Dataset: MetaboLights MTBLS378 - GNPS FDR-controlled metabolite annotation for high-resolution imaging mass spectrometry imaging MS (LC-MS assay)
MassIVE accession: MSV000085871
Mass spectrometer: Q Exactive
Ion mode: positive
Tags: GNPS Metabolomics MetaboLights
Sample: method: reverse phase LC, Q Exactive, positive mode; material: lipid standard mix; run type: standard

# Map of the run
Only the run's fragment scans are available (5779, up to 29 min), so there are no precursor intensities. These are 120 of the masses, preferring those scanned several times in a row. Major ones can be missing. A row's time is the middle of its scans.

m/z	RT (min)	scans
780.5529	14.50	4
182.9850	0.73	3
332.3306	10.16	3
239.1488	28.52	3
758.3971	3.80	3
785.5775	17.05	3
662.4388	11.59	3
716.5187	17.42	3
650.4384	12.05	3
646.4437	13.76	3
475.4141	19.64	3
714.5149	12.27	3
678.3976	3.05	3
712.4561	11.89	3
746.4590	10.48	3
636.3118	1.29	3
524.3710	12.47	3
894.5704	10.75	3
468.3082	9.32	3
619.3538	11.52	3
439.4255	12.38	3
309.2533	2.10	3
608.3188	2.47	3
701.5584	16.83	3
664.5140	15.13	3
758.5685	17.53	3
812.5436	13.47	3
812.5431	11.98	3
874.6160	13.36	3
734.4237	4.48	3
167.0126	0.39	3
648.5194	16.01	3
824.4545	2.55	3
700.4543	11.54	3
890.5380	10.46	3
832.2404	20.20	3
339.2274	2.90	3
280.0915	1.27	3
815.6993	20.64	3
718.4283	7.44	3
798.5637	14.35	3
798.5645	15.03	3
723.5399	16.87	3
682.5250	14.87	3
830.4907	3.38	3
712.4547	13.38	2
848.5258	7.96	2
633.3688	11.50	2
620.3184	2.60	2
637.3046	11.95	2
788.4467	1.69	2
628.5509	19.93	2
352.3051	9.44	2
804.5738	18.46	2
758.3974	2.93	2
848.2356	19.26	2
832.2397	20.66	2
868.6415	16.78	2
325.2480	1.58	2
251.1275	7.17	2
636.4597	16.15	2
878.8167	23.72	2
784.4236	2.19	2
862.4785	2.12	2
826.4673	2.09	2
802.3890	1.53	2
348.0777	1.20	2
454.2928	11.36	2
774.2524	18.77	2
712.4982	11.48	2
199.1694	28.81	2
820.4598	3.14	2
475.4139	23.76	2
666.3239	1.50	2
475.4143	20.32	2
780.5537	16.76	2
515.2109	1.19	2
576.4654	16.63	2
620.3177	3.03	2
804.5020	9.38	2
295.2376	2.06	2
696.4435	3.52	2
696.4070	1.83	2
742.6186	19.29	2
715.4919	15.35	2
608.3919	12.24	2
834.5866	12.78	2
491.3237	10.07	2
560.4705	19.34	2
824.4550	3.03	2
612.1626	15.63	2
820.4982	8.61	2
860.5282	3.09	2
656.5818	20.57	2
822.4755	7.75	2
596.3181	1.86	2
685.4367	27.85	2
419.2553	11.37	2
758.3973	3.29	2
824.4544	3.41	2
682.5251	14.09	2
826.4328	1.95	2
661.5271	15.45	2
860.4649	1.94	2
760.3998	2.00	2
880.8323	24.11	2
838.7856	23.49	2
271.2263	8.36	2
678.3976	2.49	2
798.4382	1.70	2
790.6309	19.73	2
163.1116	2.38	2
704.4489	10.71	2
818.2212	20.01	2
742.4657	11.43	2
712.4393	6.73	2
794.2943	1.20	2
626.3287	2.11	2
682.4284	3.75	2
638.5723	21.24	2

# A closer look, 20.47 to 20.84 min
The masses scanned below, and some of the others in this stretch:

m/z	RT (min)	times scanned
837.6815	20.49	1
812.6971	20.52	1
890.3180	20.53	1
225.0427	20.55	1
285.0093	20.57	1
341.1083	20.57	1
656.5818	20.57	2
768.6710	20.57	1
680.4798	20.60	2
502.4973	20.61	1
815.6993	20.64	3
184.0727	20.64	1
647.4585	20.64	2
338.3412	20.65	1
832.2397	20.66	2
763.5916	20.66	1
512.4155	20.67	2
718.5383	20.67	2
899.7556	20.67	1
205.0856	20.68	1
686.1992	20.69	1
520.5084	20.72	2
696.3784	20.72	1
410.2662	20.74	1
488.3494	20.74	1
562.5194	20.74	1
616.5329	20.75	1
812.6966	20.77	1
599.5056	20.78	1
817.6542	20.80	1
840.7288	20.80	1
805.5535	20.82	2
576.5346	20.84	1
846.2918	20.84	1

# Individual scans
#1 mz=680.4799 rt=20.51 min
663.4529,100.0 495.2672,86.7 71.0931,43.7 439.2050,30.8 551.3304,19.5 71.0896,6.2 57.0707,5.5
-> Ion formula probably C42H67NO4P+.

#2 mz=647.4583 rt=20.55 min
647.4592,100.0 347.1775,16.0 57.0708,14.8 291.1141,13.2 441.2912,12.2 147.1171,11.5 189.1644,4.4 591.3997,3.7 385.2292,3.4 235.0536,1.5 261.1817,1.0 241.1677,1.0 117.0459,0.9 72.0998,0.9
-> Tentatively Irgafos 168, CC(C)(C)c1ccc(OP(Oc2ccc(C(C)(C)C)cc2C(C)(C)C)Oc2ccc(C(C)(C)C)cc2C(C)(C)C)c(C(C)(C)C)c1 or a related isomer (C42H63O3P, [M+H]+). Class: Benzene and substituted derivatives.
Candidates for C42H63O3P [M+H]+, with the chance of each:
49% Irgafos 168, CC(C)(C)c1ccc(OP(Oc2ccc(C(C)(C)C)cc2C(C)(C)C)Oc2ccc(C(C)(C)C)cc2C(C)(C)C)c(C(C)(C)C)c1
4% tris(3,5-ditert-butylphenyl) phosphite, CC(C)(C)c1cc(OP(Oc2cc(C(C)(C)C)cc(C(C)(C)C)c2)Oc2cc(C(C)(C)C)cc(C(C)(C)C)c2)cc(C(C)(C)C)c1
47% other
Peak formulas, by exact mass:
647.4592 = precursor
591.3997 = C38H56O3P+ (loss of C4H8)
347.1775 = C20H28O3P+
235.0536 = C12H12O3P+
189.1644 = C14H21+
147.1171 = C11H15+
57.0708 = C4H9+

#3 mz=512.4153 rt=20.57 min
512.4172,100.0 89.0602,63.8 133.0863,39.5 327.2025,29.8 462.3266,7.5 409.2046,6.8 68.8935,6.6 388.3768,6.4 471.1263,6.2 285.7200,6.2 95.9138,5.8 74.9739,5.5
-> Ion formula probably C26H58NO8+. This scan alone may not settle the call.
Candidates for C26H54O8 [M+NH4]+, with the chance of each:
11% Dodecylheptaglycol, CCCCCCCCCCCCOCCOCCOCCOCCOCCOCCOCCO
3% CCCCCCCCCCC(C)OCCOCCOCCOCCOCCOCCOCCO (in silico)
86% other
Peak formulas, by exact mass:
512.4172 = precursor
327.2025 = C14H31O8+
133.0863 = C6H13O3+
89.0602 = C4H9O2+

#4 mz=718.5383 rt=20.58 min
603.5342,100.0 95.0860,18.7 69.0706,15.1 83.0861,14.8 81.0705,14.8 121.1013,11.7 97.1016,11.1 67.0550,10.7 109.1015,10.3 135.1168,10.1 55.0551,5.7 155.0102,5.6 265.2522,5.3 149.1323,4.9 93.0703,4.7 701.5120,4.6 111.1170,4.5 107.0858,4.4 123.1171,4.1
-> Composition C39H77NO8P+; not identified further.
Peak formulas, by exact mass:
701.5120 = C39H74O8P+ (loss of NH3)
155.0102 = C3H8O5P+
149.1323 = C11H17+
135.1168 = C10H15+
123.1171 = C9H15+
121.1013 = C9H13+
111.1170 = C8H15+
109.1015 = C8H13+
107.0858 = C8H11+
97.1016 = C7H13+
95.0860 = C7H11+
93.0703 = C7H9+
83.0861 = C6H11+
81.0705 = C6H9+
69.0706 = C5H9+
67.0550 = C5H7+
55.0551 = C4H7+

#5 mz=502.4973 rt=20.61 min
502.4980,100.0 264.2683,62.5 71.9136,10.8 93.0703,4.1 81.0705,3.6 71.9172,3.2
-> Ion formula probably C34H64NO+. This ion alone may not settle the call.

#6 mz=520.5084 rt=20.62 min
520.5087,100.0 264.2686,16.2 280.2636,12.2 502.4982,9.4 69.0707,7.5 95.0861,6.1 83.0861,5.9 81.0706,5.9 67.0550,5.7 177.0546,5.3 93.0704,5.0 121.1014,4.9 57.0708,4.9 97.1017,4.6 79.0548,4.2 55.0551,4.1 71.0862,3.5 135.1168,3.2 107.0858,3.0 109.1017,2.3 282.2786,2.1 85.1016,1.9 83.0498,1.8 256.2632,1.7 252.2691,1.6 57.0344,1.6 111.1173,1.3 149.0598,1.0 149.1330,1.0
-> Composition C34H66NO2+; not identified further.
Peak formulas, by exact mass:
520.5087 = precursor
280.2636 = C18H34NO+
252.2691 = C17H34N+
149.1330 = C11H17+
135.1168 = C10H15+
121.1014 = C9H13+
111.1173 = C8H15+
109.1017 = C8H13+
107.0858 = C8H11+
97.1017 = C7H13+
95.0861 = C7H11+
93.0704 = C7H9+
85.1016 = C6H13+
83.0861 = C6H11+
83.0498 = C5H7O+
81.0706 = C6H9+
79.0548 = C6H7+
71.0862 = C5H11+
69.0707 = C5H9+
67.0550 = C5H7+
57.0708 = C4H9+
57.0344 = C3H5O+
55.0551 = C4H7+

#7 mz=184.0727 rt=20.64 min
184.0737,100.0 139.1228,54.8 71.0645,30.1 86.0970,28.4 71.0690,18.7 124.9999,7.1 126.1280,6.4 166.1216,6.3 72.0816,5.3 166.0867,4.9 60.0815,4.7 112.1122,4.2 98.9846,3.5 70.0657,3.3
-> Composition C5H15NO4P+; not identified further. This scan alone may not settle the call.

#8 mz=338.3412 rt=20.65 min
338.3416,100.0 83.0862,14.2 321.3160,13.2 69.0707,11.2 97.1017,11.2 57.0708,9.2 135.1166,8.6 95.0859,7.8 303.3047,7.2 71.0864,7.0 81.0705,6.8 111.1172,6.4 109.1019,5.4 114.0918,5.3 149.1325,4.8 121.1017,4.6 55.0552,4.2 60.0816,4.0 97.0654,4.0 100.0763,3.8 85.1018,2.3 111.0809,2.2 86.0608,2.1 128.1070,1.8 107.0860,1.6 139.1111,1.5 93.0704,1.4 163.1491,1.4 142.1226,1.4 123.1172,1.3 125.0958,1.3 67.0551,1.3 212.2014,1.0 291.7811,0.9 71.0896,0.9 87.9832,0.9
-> Lipid FA 22:1 amide (C22H43NO, [M+H]+), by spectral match. The chain is known only by its carbons and double bonds.
Peak formulas, by exact mass:
338.3416 = precursor
321.3160 = C22H41O+ (loss of NH3)
303.3047 = C22H39+ (loss of H2O + NH3)
212.2014 = C13H26NO+
163.1491 = C12H19+
149.1325 = C11H17+
142.1226 = C8H16NO+
135.1166 = C10H15+
128.1070 = C7H14NO+
125.0958 = C8H13O+
123.1172 = C9H15+
121.1017 = C9H13+
114.0918 = C6H12NO+
111.1172 = C8H15+
111.0809 = C7H11O+
109.1019 = C8H13+
107.0860 = C8H11+
100.0763 = C5H10NO+
97.1017 = C7H13+
97.0654 = C6H9O+
95.0859 = C7H11+
93.0704 = C7H9+
86.0608 = C4H8NO+
85.1018 = C6H13+
83.0862 = C6H11+
81.0705 = C6H9+
71.0864 = C5H11+
69.0707 = C5H9+
67.0551 = C5H7+
57.0708 = C4H9+
55.0552 = C4H7+

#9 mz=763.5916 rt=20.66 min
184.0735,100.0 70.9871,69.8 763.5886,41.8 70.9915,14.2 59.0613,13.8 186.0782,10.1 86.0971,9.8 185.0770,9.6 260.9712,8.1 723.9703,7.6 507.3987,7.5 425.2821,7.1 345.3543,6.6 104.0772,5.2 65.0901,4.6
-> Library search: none. No formula scored well. By mass alone: 86.0971 C5H12N+, 59.0613 C2H7N2+.

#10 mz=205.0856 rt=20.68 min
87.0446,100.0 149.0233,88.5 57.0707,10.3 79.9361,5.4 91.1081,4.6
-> Likely Monobutyl phthalate, CCCCOC(=O)c1ccccc1C(=O)O (C12H14O4, [M+H-H2O]+).
Candidates for C12H14O4 [M+H-H2O]+, with the chance of each:
80% Monobutyl phthalate, CCCCOC(=O)c1ccccc1C(=O)O
20% other
Peak formulas, by exact mass:
149.0233 = C8H5O3+ (*C(=O)c1ccccc1C(=O)O)
87.0446 = C4H7O2+
57.0707 = C4H9+ (*CCCC)

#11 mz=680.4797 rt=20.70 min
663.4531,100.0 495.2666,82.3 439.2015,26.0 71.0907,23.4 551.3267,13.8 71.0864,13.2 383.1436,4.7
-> Ion formula probably C42H67NO4P+.

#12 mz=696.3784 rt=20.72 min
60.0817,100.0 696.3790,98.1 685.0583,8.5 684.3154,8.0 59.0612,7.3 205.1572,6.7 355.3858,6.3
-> Best formula C38H46FN9O3 as [M+H]+; not identified further.
Peak formulas, by exact mass:
696.3790 = precursor
205.1572 = C7H18FN6+
60.0817 = C3H10N+
59.0612 = C2H7N2+

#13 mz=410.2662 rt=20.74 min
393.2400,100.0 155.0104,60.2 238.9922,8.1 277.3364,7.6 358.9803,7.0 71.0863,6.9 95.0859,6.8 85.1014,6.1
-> Ion formula probably C19H41NO6P+.

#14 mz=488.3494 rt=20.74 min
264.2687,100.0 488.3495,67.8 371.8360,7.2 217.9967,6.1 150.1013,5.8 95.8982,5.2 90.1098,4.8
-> A weak lead: CerP 26:1;O2, C26H52NO6P, [M+H-H2O]+.
Peak formulas, by exact mass:
488.3495 = precursor
264.2687 = C18H34N+

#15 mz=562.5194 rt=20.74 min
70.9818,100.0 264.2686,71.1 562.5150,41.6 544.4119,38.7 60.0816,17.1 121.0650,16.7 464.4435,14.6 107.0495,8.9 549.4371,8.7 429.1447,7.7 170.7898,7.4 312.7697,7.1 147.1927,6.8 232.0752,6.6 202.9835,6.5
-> Ion formula probably C36H68NO3+.

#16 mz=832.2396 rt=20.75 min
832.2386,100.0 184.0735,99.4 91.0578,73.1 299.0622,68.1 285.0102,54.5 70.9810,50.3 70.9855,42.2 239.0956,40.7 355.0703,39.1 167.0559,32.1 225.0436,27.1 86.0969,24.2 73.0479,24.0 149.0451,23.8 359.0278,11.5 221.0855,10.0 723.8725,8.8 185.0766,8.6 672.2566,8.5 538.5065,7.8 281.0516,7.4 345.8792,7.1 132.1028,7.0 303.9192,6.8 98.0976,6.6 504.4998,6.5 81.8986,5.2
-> Reads as siloxane background ion.

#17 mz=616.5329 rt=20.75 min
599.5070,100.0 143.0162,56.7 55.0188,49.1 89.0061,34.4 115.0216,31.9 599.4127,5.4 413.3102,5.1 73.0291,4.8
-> Ion formula probably C36H74NO4S+.
Candidates for C36H70O4S [M+NH4]+, with the chance of each:
34% dodecyl 3-(3-octadecoxy-3-oxopropyl)sulfanylpropanoate, CCCCCCCCCCCCCCCCCCOC(=O)CCSCCC(=O)OCCCCCCCCCCCC
66% other
Peak formulas, by exact mass:
599.5070 = C36H71O4S+ (loss of NH3)
143.0162 = C6H7O2S+
115.0216 = C5H7OS+
89.0061 = C3H5OS+
73.0291 = C3H5O2+
55.0188 = C3H3O+

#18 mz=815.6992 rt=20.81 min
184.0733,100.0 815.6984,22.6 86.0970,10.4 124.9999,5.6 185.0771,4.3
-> SM 42:1;O2, C47H95N2O6P, [M+H]+; sphingomyelin by its class-specific fragments. Only the total of carbons and double bonds is known.
Peak formulas, by exact mass:
815.6984 = precursor
86.0970 = C5H12N+

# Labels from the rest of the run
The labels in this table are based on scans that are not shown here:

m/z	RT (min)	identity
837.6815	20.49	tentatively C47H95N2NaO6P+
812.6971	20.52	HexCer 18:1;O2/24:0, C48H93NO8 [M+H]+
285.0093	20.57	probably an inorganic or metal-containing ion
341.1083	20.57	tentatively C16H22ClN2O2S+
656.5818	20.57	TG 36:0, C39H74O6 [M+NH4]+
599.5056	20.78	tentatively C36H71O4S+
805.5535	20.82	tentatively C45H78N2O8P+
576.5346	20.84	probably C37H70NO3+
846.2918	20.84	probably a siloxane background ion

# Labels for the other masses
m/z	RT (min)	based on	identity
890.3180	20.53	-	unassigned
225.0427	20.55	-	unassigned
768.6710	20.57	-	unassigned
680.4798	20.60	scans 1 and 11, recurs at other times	tentatively C42H67NO4P+ (perhaps background, or a peak's tail)
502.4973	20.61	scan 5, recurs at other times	tentatively C34H64NO+ (perhaps background, or a peak's tail)
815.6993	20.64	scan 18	SM 42:1;O2, C47H95N2O6P [M+H]+
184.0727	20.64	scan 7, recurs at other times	probably C5H15NO4P+ (perhaps background, or a peak's tail)
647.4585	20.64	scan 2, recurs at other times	tentatively Irgafos 168 or an isomer, C42H63O3P [M+H]+, usually a lab contaminant (perhaps background, or a peak's tail)
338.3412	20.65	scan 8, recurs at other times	putatively FA 22:1 amide, C22H43NO [M+H]+, usually a lab contaminant (perhaps background, or a peak's tail)
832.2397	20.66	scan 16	probably a siloxane background ion
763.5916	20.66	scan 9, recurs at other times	unassigned (perhaps background, or a peak's tail)
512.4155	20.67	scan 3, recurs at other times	tentatively C26H58NO8+ (perhaps background, or a peak's tail)
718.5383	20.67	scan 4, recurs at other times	C39H77NO8P+ (perhaps background, or a peak's tail)
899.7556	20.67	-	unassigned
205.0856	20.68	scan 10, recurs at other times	likely Monobutyl phthalate, C12H14O4 [M+H-H2O]+, usually a lab contaminant (perhaps background, or a peak's tail)
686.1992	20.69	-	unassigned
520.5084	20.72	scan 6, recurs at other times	C34H66NO2+ (perhaps background, or a peak's tail)
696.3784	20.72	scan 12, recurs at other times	probably C38H46FN9O3 [M+H]+ (perhaps background, or a peak's tail)
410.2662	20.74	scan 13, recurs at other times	tentatively C19H41NO6P+ (perhaps background, or a peak's tail)
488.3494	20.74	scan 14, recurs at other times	tentatively CerP 26:1;O2, C26H52NO6P [M+H-H2O]+, often an added standard (perhaps background, or a peak's tail)
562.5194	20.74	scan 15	tentatively C36H68NO3+
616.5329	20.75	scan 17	tentatively C36H74NO4S+
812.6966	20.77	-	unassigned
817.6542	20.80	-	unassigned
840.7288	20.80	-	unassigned